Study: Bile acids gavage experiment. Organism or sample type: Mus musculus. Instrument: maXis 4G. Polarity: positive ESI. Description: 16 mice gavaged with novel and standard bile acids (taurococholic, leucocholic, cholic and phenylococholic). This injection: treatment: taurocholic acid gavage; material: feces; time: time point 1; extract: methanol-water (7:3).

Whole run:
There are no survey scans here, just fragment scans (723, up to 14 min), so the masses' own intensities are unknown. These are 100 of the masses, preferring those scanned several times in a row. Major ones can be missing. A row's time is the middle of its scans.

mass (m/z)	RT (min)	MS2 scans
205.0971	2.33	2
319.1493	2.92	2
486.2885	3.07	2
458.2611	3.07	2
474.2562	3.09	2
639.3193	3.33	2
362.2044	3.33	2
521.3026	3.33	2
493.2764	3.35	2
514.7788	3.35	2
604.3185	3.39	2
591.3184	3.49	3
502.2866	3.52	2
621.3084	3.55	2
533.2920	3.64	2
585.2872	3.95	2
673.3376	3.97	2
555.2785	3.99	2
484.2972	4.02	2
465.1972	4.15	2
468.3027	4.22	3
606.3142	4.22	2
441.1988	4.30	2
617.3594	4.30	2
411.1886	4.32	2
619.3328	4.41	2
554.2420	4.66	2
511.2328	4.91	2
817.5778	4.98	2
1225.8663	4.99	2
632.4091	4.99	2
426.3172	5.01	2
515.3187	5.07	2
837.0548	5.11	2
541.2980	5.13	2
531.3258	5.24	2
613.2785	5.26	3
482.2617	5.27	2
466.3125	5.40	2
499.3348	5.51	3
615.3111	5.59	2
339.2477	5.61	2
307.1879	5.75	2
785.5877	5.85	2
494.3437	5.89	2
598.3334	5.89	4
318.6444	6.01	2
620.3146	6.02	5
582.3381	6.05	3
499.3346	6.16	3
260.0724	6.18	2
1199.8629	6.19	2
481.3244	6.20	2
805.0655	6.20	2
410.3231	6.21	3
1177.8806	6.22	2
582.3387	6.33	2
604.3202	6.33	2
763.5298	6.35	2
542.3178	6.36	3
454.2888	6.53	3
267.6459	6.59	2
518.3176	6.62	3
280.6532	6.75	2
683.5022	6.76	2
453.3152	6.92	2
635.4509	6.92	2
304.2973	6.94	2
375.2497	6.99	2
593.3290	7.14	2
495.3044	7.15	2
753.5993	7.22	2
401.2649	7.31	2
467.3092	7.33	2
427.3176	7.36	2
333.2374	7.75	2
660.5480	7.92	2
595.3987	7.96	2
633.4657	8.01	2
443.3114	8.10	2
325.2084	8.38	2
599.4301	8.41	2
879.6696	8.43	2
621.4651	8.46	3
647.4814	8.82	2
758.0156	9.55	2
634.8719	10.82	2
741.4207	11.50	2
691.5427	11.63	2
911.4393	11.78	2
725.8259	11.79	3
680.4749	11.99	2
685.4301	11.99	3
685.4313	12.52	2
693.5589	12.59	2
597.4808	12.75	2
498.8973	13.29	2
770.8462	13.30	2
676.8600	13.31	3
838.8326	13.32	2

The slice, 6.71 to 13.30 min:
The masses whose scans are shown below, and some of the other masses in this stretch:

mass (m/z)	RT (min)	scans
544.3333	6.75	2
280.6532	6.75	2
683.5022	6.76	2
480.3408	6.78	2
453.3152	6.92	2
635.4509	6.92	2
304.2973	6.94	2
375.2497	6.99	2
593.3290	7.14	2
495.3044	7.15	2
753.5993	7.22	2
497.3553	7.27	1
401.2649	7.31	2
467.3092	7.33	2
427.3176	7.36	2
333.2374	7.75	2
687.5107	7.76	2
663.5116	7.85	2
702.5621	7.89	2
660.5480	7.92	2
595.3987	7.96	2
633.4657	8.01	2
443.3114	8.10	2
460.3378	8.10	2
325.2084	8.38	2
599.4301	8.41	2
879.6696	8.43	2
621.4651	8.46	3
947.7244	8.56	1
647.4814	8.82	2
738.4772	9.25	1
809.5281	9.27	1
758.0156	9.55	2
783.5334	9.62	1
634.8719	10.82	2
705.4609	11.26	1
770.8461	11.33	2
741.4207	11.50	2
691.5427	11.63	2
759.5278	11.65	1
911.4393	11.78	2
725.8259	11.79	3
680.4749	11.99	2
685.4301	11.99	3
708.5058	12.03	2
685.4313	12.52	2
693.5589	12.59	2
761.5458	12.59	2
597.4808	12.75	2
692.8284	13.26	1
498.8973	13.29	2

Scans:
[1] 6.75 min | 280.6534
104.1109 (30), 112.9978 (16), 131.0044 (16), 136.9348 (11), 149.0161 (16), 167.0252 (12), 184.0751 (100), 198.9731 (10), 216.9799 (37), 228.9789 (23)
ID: Likely inorganic or metal-containing ion. A better scan would help confirm this. Confidence 0.74.

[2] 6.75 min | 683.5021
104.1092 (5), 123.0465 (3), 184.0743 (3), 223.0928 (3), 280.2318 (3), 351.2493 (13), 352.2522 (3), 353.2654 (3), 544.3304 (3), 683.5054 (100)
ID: No formula scored well. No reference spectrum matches.

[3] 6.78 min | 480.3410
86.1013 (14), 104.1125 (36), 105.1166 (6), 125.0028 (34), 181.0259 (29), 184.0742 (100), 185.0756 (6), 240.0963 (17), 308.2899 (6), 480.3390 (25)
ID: Likely formula C24H50NO6P ([M+H]+, ion C24H51NO6P+). Confidence 0.90. Likely class: Glycerophospholipids.
Peaks: 181.0259: C5H10O5P+; 184.0742: C5H15NO4P+

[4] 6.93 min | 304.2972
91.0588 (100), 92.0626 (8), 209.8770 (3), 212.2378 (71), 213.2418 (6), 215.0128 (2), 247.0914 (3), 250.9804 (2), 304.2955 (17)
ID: Composition C21H38N+; not identified further. A better scan would help confirm this. Much of the strong signal is not assigned to this ion.

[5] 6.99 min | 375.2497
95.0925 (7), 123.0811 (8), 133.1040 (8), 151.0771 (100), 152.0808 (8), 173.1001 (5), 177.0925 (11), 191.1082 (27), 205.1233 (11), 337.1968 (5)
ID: Tentative composition C23H35O4+. A better scan would help confirm this. Much of the strong signal is not assigned to this ion.

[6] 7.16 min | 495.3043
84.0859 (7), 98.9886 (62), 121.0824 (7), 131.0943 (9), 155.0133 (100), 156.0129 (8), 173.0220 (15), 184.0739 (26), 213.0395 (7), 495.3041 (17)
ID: Likely formula C24H47O8P ([M+H]+, ion C24H48O8P+). Confidence 0.83. Likely class: Glycerophospholipids. A better scan would help confirm this.
Peaks: 173.0220: C3H10O6P+; 495.3041: C24H48O8P+ (precursor)

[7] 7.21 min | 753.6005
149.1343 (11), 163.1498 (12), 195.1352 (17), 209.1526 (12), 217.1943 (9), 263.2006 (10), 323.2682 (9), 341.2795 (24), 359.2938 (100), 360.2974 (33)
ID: Composition C48H81O6+; not identified further. A better scan would help confirm this. Confidence 0.98.
Peaks: 209.1526: C13H21O2+; 217.1943: C16H25+; 263.2006: C17H27O2+; 359.2938: C24H39O2+

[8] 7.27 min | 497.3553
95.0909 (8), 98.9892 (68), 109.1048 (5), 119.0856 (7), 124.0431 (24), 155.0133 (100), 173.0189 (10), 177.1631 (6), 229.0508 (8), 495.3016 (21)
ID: Low-mass fragments fit 119.0856 C9H11+. No formula scored well. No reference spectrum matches.

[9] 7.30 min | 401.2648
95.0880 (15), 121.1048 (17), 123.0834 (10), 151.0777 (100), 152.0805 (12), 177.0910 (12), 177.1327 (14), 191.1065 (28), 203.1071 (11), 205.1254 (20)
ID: Likely formula C25H36O4 ([M+H]+, ion C25H37O4+). Much of the strong signal is not assigned to this ion.

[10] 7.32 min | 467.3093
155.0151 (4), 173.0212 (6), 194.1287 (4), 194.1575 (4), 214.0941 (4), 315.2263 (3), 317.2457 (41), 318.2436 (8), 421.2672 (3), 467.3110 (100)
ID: Tentative composition C23H48O7P+. A better scan would help confirm this. Confidence 0.72.
Peaks: 173.0212: C3H10O6P+; 317.2457: C21H33O2+; 467.3110: C23H48O7P+ (precursor)

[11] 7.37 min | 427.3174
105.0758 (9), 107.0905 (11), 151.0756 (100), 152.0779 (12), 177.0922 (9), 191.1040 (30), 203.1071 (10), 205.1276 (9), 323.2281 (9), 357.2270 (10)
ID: Tentative composition C28H43O3+. Confidence 0.86. Likely class: Prenol lipids.
Peaks: 151.0756: C9H11O2+; 177.0922: C11H13O2+; 203.1071: C13H15O2+
Ranked candidates for C28H42O3 [M+H]+: 0.14 13'-Hydroxy-gamma-tocotrienol, CC(=CCCC(C)=CCCC(C)=CCCC1(C)CCc2cc(O)c(C)c(C)c2O1)CO; 0.86 none of these

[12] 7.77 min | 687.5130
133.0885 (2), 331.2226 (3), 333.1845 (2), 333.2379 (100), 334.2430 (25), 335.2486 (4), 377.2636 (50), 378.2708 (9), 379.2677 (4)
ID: Tentative composition C38H75N2O4S2+. This ion alone may not settle the call. Confidence 0.60.
Peaks: 378.2708: C19H40NO4S+

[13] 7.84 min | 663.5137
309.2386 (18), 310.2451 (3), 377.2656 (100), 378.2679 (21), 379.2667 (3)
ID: Tentative composition C38H72NaO7+. Confidence 0.51.
Peaks: 309.2386: C17H34NaO3+; 377.2656: C21H38NaO4+

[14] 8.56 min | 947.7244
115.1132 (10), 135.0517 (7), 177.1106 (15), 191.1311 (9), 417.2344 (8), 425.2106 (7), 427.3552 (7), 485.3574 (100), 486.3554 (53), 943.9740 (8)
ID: Tentative composition C58H100NaO8+. This ion alone may not settle the call. Confidence 0.78.
Peaks: 115.1132: C7H15O+; 485.3574: C29H50NaO4+

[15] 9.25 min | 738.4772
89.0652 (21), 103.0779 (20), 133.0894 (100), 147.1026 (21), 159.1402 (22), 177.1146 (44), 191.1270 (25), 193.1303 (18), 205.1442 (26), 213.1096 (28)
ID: No formula scored well. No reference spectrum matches.

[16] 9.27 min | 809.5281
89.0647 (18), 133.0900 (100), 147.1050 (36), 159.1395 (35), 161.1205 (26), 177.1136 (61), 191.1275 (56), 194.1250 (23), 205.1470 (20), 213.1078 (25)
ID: Tentative composition C43H79NaO10P+. This ion alone may not settle the call.

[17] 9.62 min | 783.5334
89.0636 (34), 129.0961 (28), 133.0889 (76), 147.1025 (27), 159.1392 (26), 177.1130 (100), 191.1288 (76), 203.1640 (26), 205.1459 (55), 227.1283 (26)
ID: Low-mass fragments fit 159.1392 C9H19O2+, 147.1025 C7H15O3+. No formula scored well. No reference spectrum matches.

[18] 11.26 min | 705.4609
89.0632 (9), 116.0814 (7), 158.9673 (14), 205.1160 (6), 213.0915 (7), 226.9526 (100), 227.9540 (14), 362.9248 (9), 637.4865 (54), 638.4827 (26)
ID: Low-mass fragments fit 116.0814 C4H10N3O+. No formula scored well. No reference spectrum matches.

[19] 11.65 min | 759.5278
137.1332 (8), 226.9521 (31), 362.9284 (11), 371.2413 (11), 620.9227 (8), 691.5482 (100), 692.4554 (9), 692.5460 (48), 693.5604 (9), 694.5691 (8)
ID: Low-mass fragments fit 137.1332 C10H17+. No formula scored well. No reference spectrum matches.

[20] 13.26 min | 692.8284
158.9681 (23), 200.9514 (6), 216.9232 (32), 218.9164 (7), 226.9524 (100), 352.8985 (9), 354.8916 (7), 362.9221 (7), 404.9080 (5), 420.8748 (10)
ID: Likely inorganic or metal-containing ion. Confidence 0.80.

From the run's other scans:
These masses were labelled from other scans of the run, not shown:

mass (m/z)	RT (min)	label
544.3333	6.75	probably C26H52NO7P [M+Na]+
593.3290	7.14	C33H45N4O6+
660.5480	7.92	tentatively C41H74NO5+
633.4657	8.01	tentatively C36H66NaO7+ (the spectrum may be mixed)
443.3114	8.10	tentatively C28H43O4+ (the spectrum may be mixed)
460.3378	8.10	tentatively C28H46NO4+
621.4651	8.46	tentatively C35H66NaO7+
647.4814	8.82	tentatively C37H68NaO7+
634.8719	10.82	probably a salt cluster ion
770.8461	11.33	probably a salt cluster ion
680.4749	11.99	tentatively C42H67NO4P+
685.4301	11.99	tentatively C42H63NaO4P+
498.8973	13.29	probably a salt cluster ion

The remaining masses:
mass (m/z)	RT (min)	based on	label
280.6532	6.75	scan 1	probably an inorganic or metal-containing ion
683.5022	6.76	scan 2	unknown
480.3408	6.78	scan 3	probably C24H50NO6P [M+H]+
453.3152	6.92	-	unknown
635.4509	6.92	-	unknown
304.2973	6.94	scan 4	probably C21H38N+ (the spectrum may be mixed)
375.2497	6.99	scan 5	tentatively C23H35O4+ (the spectrum may be mixed)
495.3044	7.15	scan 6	probably C24H47O8P [M+H]+
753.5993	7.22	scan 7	probably C48H81O6+
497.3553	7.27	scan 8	unknown
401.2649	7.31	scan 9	probably C25H36O4 [M+H]+ (the spectrum may be mixed)
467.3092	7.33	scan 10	tentatively C23H48O7P+
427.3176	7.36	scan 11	tentatively C28H43O3+
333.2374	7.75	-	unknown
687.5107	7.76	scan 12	tentatively C38H75N2O4S2+
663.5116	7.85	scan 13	tentatively C38H72NaO7+
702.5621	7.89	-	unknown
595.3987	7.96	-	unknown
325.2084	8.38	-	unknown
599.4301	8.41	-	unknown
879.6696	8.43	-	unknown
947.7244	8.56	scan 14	tentatively C58H100NaO8+
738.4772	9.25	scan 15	unknown
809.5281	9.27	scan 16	tentatively C43H79NaO10P+
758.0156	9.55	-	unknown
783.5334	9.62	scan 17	unknown
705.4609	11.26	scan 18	unknown
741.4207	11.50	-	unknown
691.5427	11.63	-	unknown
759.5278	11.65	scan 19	unknown
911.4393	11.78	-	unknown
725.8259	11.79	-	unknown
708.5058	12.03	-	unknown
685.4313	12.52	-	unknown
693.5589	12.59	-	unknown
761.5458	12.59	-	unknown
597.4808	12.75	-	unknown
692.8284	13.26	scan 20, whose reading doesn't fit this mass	unknown